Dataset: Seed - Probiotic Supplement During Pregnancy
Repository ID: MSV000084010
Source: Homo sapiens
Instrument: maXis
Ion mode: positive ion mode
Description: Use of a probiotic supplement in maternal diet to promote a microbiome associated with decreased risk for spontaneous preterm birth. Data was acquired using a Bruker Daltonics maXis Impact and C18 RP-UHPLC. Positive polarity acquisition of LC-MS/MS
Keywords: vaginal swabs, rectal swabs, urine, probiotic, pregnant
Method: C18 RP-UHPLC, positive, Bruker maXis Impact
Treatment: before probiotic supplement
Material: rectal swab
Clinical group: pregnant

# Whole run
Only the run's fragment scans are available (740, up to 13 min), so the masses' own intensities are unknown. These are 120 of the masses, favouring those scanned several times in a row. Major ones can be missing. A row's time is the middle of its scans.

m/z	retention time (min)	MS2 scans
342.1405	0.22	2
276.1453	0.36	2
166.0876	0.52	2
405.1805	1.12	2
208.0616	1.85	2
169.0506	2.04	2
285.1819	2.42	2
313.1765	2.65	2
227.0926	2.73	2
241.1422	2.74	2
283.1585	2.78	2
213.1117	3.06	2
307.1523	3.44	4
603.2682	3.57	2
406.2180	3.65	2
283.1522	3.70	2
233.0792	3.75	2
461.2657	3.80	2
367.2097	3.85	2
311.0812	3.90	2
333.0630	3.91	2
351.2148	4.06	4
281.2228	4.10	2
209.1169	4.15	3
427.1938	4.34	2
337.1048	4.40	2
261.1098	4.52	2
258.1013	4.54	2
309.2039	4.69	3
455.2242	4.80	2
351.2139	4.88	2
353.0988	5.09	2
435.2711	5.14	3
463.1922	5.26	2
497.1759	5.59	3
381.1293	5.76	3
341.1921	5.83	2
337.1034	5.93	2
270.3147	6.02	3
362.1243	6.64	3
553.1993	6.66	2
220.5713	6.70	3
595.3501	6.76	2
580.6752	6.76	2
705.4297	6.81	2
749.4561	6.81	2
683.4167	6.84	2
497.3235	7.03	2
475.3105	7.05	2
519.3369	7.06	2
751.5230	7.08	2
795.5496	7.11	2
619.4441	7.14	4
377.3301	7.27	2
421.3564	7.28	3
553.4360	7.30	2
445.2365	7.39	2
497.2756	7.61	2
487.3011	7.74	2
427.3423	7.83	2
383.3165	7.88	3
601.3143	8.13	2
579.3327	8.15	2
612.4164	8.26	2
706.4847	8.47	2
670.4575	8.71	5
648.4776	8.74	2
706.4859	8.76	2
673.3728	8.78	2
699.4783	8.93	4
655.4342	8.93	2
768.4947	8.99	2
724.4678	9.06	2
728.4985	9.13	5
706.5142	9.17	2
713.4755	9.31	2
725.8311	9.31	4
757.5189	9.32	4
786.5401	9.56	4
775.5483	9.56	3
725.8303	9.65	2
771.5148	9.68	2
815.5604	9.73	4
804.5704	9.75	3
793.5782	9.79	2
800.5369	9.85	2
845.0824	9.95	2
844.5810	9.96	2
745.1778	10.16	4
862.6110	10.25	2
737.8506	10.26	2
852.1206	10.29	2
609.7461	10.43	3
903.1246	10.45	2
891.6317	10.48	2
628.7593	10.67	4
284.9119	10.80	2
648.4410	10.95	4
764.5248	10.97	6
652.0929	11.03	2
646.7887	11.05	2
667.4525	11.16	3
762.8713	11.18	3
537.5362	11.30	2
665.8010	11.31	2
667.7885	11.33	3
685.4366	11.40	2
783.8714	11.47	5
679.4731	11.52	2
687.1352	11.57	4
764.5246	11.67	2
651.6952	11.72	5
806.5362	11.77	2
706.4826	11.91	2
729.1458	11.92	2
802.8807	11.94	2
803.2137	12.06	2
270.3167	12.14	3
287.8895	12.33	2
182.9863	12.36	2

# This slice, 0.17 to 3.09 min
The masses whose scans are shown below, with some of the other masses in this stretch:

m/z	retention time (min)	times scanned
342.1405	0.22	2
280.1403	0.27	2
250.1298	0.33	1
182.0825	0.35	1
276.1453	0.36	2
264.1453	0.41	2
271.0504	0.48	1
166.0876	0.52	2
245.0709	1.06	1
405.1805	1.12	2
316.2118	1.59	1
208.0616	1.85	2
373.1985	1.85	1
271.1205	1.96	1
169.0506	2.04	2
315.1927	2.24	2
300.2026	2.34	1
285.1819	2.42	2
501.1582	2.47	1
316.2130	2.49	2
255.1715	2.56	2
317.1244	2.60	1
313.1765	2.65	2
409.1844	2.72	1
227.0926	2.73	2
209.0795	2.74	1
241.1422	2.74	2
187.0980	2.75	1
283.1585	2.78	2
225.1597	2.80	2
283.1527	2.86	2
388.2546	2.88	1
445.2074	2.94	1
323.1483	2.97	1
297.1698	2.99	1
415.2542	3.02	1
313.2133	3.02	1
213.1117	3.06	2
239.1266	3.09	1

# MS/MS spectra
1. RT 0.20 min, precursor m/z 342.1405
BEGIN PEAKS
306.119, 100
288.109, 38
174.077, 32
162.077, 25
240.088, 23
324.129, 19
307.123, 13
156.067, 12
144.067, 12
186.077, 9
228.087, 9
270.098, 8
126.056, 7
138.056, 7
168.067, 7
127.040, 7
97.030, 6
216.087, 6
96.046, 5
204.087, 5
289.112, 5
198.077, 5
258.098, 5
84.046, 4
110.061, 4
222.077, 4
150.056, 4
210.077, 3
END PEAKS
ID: Likely formula C12H23NO10 ([M+H]+, ion C12H24NO10+). Confidence 0.97.
Peaks: 96.046: C5H6NO+; 97.030: C5H5O2+; 126.056: C6H8NO2+; 127.040: C6H7O3+; 138.056: C7H8NO2+; 144.067: C6H10NO3+; 156.067: C7H10NO3+; 162.077: C6H12NO4+; 168.067: C8H10NO3+; 174.077: C7H12NO4+; 186.077: C8H12NO4+; 198.077: C9H12NO4+; 204.087: C8H14NO5+; 216.087: C9H14NO5+; 228.087: C10H14NO5+; 240.088: C11H14NO5+; 258.098: C11H16NO6+; 270.098: C12H16NO6+; 288.109: C12H18NO7+ loss of 3 H2O; 306.119: C12H20NO8+ loss of 2 H2O; 324.129: C12H22NO9+ loss of H2O

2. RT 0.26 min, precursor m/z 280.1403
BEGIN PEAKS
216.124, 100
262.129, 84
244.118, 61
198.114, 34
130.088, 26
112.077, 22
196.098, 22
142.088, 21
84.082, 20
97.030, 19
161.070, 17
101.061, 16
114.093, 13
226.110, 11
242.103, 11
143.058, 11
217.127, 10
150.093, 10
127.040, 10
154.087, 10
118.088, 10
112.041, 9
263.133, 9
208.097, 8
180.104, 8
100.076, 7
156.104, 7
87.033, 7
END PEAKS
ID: Likely formula C11H21NO7 ([M+H]+, ion C11H22NO7+). Confidence 1.00.
Chance of each structure for C11H21NO7 [M+H]+: 10% N-(1-deoxy-fructopyranos-1-yl)-valine betaine, CC(C)C(NCC1(O)OCC(O)C(O)C1O)C(=O)O; 9% N-(1-Deoxy-1-fructosyl)valine, CC(C)C(NCC1(O)OC(CO)C(O)C1O)C(=O)O; 4% CC(C)C(NCC(=O)C(O)C(O)C(O)CO)C(=O)O; 77% something else
Peaks: 84.082: C5H10N+; 97.030: C5H5O2+; 100.076: C5H10NO+; 101.061: C5H9O2+; 112.041: C5H6NO2+; 112.077: C6H10NO+; 114.093: C6H12NO+; 118.088: C5H12NO2+; 127.040: C6H7O3+; 130.088: C6H12NO2+; 142.088: C7H12NO2+; 150.093: C9H12NO+; 154.087: C8H12NO2+; 156.104: C8H14NO2+; 180.104: C10H14NO2+; 196.098: C10H14NO3+; 198.114: C10H16NO3+; 208.097: C11H14NO3+; 216.124: C10H18NO4+ loss of CH2O2 + H2O; 226.110: C11H16NO4+ loss of 3 H2O; 244.118: C11H18NO5+ loss of 2 H2O; 262.129: C11H20NO6+ loss of H2O

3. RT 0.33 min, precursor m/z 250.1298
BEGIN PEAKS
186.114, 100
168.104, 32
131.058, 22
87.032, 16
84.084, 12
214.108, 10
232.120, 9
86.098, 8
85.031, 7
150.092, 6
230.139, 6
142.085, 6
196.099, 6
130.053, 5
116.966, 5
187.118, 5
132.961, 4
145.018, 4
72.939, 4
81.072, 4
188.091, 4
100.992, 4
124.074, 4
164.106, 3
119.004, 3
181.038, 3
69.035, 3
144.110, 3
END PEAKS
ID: Likely formula C10H19NO6 ([M+H]+, ion C10H20NO6+). Confidence 0.95. Class: Carboxylic acids and derivatives.
Chance of each structure for C10H19NO6 [M+H]+: 30% CC(C)C(NCC(=O)C(O)C(O)CO)C(=O)O; 8% O=C(O)CCCCNCC1(O)OCC(O)C1O; 62% something else
Peaks: 81.072: C6H9+; 85.031: C4H5O2+; 86.098: C5H12N+; 150.092: C9H12NO+; 168.104: C9H14NO2+; 186.114: C9H16NO3+ loss of CH2O2 + H2O; 196.099: C10H14NO3+ loss of 3 H2O; 214.108: C10H16NO4+ loss of 2 H2O; 232.120: C10H18NO5+ loss of H2O

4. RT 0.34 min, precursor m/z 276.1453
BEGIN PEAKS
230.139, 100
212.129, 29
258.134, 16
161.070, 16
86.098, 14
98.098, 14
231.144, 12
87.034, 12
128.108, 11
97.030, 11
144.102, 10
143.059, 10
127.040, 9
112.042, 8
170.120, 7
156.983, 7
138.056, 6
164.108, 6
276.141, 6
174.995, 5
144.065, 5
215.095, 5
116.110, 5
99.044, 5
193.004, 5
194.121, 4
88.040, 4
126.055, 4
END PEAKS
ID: Composition C12H22NO6+; not identified further. Confidence 1.00.
Chance of each structure for C12H23NO7 [M+H-H2O]+: 18% CC(C)CC(NCC(=O)C(O)C(O)C(O)CO)C(=O)O; 16% CC(C)CC(NC(C=O)C(O)C(O)C(O)CO)C(=O)O; 66% something else
Peaks: 86.098: C5H12N+; 97.030: C5H5O2+; 98.098: C6H12N+; 99.044: C5H7O2+; 112.042: C5H6NO2+; 127.040: C6H7O3+; 128.108: C7H14NO+; 138.056: C7H8NO2+; 144.065: C6H10NO3+; 144.102: C7H14NO2+; 164.108: C10H14NO+; 170.120: C9H16NO2+; 194.121: C11H16NO2+; 212.129: C11H18NO3+ loss of CH2O2 + H2O; 230.139: C11H20NO4+ loss of CH2O2; 258.134: C12H20NO5+ loss of H2O

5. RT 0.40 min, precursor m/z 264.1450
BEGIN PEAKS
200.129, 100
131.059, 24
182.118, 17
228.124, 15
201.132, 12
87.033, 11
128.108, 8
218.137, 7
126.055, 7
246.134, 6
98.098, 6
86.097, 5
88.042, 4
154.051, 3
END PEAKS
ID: Likely formula C11H21NO6 ([M+H]+, ion C11H22NO6+). Confidence 0.99.
Chance of each structure for C11H21NO6 [M+H]+: 19% CC(C)CC(NCC(=O)C(O)C(O)CO)C(=O)O; 16% CC(C)CC(NCC1(O)OCC(O)C1O)C(=O)O (in silico); 65% something else
Peaks: 86.097: C5H12N+; 98.098: C6H12N+; 126.055: C6H8NO2+; 128.108: C7H14NO+; 182.118: C10H16NO2+; 200.129: C10H18NO3+ loss of CH2O2 + H2O; 228.124: C11H18NO4+ loss of 2 H2O; 246.134: C11H20NO5+ loss of H2O

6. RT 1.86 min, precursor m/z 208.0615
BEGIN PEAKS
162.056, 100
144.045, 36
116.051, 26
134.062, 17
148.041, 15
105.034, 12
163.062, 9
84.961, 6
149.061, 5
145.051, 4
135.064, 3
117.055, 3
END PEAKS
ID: Composition C7H14NO4S+; not identified further.

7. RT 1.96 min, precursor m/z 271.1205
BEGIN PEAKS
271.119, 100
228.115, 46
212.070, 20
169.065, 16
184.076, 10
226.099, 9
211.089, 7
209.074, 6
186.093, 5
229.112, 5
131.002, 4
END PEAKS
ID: Likely formula C14H14N4O2 ([M+H]+, ion C14H15N4O2+). Confidence 0.72.
Peaks: 169.065: C12H9O+; 184.076: C12H10NO+ loss of C2H5N3O; 186.093: C12H12NO+ loss of C2H3N3O; 209.074: C13H9N2O+ loss of CH6N2O; 211.089: C13H11N2O+ loss of CH4N2O; 226.099: C13H12N3O+ loss of CH3NO; 228.115: C13H14N3O+ loss of HNCO; 229.112: C12H13N4O+ loss of C2H2O; 271.119: C14H15N4O2+ precursor

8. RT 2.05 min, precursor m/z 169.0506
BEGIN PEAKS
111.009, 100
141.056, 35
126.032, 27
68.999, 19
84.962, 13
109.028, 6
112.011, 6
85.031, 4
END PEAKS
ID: [M+H]+ of C8H8O4; best candidate, uncertain: 2,6-Dimethoxyquinone, COC1=CC(=O)C=C(OC)C1=O. Confidence 0.60.
Chance of each structure for C8H8O4 [M+H]+: 60% 2,6-Dimethoxyquinone, COC1=CC(=O)C=C(OC)C1=O; 14% 2,5-Dimethoxy-1,4-benzoquinone, COC1=CC(=O)C(OC)=CC1=O; 5% 4,5-dimethoxycyclohexa-3,5-diene-1,2-dione, COC1=CC(=O)C(=O)C=C1OC; 4% 3,5-dimethoxycyclohexa-3,5-diene-1,2-dione, COC1=CC(=O)C(=O)C(OC)=C1; 17% something else
Peaks: 68.999: C3HO2+; 109.028: C6H5O2+ loss of C2H4O2; 111.009: C5H3O3+ loss of C3H6O; 141.056: C7H9O3+ loss of CO

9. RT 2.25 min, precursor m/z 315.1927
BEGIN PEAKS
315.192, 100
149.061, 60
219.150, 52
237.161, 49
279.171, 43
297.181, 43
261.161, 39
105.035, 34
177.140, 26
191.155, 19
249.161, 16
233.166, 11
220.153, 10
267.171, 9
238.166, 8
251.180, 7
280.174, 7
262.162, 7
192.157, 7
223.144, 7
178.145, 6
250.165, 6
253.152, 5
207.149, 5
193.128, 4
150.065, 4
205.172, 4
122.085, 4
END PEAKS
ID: Likely formula C15H26N2O5 ([M+H]+, ion C15H27N2O5+). Confidence 0.89.
Peaks: 105.035: C7H5O+; 149.061: C9H9O2+; 177.140: C11H17N2+; 191.155: C12H19N2+; 205.172: C13H21N2+; 207.149: C12H19N2O+; 219.150: C13H19N2O+; 223.144: C12H19N2O2+ loss of C3H8O3; 233.166: C14H21N2O+; 237.161: C13H21N2O2+ loss of C2H6O3; 249.161: C14H21N2O2+; 251.180: C14H23N2O2+ loss of CH2O2 + H2O; 261.161: C15H21N2O2+ loss of 3 H2O; 267.171: C14H23N2O3+ loss of CH4O2; 279.171: C15H23N2O3+ loss of 2 H2O; 297.181: C15H25N2O4+ loss of H2O; 315.192: C15H27N2O5+ precursor

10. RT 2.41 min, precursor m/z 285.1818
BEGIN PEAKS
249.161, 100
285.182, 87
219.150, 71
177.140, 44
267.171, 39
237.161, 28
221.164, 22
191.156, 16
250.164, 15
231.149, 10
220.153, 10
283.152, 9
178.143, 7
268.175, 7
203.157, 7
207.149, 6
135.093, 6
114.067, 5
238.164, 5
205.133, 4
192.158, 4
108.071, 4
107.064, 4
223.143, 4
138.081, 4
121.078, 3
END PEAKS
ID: Likely formula C14H24N2O4 ([M+H]+, ion C14H25N2O4+). Confidence 0.92.
Chance of each structure for C14H24N2O4 [M+H]+: 16% CC(C)(C)CCc1cn2c(n1)C(O)C(O)C(O)C2CO; 3% CCCCCCc1cnc(C(O)C(O)C(O)CO)cn1 (in silico); 81% something else
Peaks: 135.093: C8H11N2+; 177.140: C11H17N2+; 191.156: C12H19N2+ loss of C2H6O4; 203.157: C13H19N2+; 205.133: C12H17N2O+; 207.149: C12H19N2O+ loss of C2H6O3; 219.150: C13H19N2O+; 221.164: C13H21N2O+ loss of CH2O2 + H2O; 231.149: C14H19N2O+ loss of 3 H2O; 237.161: C13H21N2O2+ loss of CH4O2; 249.161: C14H21N2O2+ loss of 2 H2O; 267.171: C14H23N2O3+ loss of H2O; 285.182: C14H25N2O4+ precursor

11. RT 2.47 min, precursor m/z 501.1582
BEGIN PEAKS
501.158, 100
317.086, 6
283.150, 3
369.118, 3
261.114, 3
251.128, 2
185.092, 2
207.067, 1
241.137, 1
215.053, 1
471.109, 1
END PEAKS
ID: Ion formula probably C20H30NaO13+. Confidence 0.72.
Peaks: 207.067: C11H11O4+; 215.053: C7H12NaO6+; 283.150: C13H24NaO5+; 369.118: C15H22NaO9+; 471.109: C18H24NaO13+ loss of C2H6; 501.158: C20H30NaO13+ precursor

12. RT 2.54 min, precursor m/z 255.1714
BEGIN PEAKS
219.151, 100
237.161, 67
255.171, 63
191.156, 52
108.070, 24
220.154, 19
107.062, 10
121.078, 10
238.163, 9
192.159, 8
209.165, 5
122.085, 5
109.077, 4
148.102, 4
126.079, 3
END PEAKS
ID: Composition C13H23N2O3+; not identified further. Confidence 0.98.
Chance of each structure for C13H22N2O3 [M+H]+: 11% O=C(O)CCCCCCCCC(O)c1cnc[nH]1 (in silico); 89% something else
Peaks: 107.062: C6H7N2+; 121.078: C7H9N2+; 191.156: C12H19N2+ loss of CH2O2 + H2O; 209.165: C12H21N2O+ loss of CH2O2; 219.151: C13H19N2O+ loss of 2 H2O; 237.161: C13H21N2O2+ loss of H2O; 255.171: C13H23N2O3+ precursor

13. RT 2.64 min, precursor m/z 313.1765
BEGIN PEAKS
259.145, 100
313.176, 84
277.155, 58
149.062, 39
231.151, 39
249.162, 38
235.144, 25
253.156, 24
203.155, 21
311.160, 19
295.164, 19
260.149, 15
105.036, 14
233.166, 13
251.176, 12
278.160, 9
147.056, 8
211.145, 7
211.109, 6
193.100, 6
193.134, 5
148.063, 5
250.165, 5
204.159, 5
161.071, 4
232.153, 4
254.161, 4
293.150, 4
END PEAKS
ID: Composition C15H25N2O5+; not identified further. Confidence 0.95.
Peaks: 105.036: C7H5O+; 147.056: C8H7N2O+; 148.063: C5H10NO4+; 149.062: C9H9O2+; 161.071: C9H9N2O+; 193.100: C10H13N2O2+; 193.134: C11H17N2O+; 203.155: C13H19N2+; 211.109: C10H15N2O3+; 211.145: C11H19N2O2+; 231.151: C14H19N2O+; 233.166: C14H21N2O+ loss of CH4O4; 235.144: C13H19N2O2+ loss of C2H6O3; 249.162: C14H21N2O2+ loss of CH2O2 + H2O; 251.176: C14H23N2O2+ loss of CH2O3; 253.156: C13H21N2O3+ loss of C2H4O2; 259.145: C15H19N2O2+ loss of 3 H2O; 277.155: C15H21N2O3+ loss of 2 H2O; 295.164: C15H23N2O4+ loss of H2O; 313.176: C15H25N2O5+ precursor

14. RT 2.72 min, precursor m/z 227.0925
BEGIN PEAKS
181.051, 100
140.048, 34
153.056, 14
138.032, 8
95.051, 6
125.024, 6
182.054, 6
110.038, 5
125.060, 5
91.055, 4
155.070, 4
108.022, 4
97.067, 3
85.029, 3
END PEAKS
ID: Tentatively COc1cc(C(=O)CCO)cc(OC)c1O or a related isomer (C11H14O5, [M+H]+). Confidence 0.52.
Chance of each structure for C11H14O5 [M+H]+: 48% COc1cc(C(=O)CCO)cc(OC)c1O; 4% 3-hydroxy-1-(3-hydroxy-4,5-dimethoxyphenyl)propan-1-one, COc1cc(C(=O)CCO)cc(O)c1OC; 48% something else
Peaks: 91.055: C7H7+; 95.051: C6H7O+; 125.024: C6H5O3+; 125.060: C7H9O2+; 153.056: C8H9O3+ loss of C3H6O2; 181.051: C9H9O4+ loss of C2H6O

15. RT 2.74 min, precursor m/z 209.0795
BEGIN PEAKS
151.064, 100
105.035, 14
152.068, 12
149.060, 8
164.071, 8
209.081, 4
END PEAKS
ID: Ion formula probably C11H13O4+. Some main peaks are unassigned, so the spectrum may be mixed.

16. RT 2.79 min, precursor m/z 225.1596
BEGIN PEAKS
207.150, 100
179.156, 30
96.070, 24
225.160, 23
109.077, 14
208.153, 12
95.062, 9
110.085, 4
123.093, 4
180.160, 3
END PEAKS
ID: [M+H]+ of C12H20N2O2; best candidate, uncertain: 8-(1-methylimidazol-2-yl)octanoic acid, Cn1ccnc1CCCCCCCC(=O)O. Confidence 0.50. Class: Fatty Acyls.
Chance of each structure for C12H20N2O2 [M+H]+: 50% 8-(1-methylimidazol-2-yl)octanoic acid, Cn1ccnc1CCCCCCCC(=O)O; 50% something else
Peaks: 95.062: C5H7N2+; 109.077: C6H9N2+; 179.156: C11H19N2+ loss of CH2O2; 207.150: C12H19N2O+ loss of H2O; 225.160: C12H21N2O2+ precursor

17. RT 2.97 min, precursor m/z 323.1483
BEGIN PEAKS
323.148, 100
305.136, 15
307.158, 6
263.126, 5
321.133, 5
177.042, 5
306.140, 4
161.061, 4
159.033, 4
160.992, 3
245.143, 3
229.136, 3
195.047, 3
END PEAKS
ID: Ion formula probably C17H23O6+. This ion alone may not settle the call.

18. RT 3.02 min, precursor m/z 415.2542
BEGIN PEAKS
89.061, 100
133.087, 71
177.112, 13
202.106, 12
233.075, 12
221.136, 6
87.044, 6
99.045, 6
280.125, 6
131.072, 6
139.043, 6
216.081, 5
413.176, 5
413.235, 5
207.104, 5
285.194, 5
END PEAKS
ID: Best structure, with high confidence: Nonaethylene glycol, OCCOCCOCCOCCOCCOCCOCCOCCOCCO (C18H38O10, [M+H]+). Confidence 0.93.
Chance of each structure for C18H38O10 [M+H]+: 93% Nonaethylene glycol, OCCOCCOCCOCCOCCOCCOCCOCCOCCO; 7% something else
Peaks: 87.044: C4H7O2+; 89.061: C4H9O2+; 99.045: C5H7O2+; 131.072: C6H11O3+; 133.087: C6H13O3+; 177.112: C8H17O4+; 207.104: C12H15O3+; 221.136: C17H17+

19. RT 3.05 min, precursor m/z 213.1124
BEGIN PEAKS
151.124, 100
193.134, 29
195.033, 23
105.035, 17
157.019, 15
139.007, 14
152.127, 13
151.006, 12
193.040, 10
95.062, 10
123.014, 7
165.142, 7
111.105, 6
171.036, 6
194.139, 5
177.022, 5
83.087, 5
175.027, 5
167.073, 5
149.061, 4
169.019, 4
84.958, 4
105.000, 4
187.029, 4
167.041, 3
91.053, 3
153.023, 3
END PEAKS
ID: Ion formula probably C11H17O4+. This spectrum alone may not be enough to confirm it. Some main peaks are unassigned, so the spectrum may be mixed.

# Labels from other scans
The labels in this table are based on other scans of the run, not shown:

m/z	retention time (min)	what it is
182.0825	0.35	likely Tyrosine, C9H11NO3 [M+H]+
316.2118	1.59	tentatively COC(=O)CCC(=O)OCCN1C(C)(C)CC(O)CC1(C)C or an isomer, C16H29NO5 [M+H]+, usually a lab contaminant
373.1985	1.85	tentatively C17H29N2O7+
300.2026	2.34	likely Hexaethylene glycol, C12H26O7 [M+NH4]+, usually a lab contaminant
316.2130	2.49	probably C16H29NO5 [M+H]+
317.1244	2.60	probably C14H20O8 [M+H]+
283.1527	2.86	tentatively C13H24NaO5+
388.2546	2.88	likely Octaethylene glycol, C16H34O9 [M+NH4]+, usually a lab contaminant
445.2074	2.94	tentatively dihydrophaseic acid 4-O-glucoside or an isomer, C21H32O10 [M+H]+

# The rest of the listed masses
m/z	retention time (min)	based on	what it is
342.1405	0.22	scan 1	probably C12H23NO10 [M+H]+
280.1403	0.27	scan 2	probably C11H21NO7 [M+H]+
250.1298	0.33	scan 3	probably C10H19NO6 [M+H]+
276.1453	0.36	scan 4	C12H22NO6+
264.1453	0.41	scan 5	probably C11H21NO6 [M+H]+
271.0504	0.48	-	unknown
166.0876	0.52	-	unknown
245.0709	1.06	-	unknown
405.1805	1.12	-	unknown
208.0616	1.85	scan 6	probably C7H14NO4S+
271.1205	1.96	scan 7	probably C14H14N4O2 [M+H]+
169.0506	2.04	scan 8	tentatively 2,6-Dimethoxyquinone, C8H8O4 [M+H]+
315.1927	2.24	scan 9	probably C15H26N2O5 [M+H]+
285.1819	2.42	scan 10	probably C14H24N2O4 [M+H]+
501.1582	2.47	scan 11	tentatively C20H30NaO13+
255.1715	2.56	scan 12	C13H23N2O3+
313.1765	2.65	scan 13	C15H25N2O5+
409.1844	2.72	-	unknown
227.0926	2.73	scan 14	tentatively COc1cc(C(=O)CCO)cc(OC)c1O or an isomer, C11H14O5 [M+H]+
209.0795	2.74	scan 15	tentatively C11H13O4+ (the spectrum may be mixed)
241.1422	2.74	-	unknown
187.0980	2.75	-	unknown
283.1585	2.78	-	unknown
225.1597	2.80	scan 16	tentatively 8-(1-methylimidazol-2-yl)octanoic acid, C12H20N2O2 [M+H]+
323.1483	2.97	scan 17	tentatively C17H23O6+
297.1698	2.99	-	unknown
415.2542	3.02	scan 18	Nonaethylene glycol, C18H38O10 [M+H]+, usually a lab contaminant
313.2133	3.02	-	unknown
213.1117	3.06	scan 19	tentatively C11H17O4+ (the spectrum may be mixed)
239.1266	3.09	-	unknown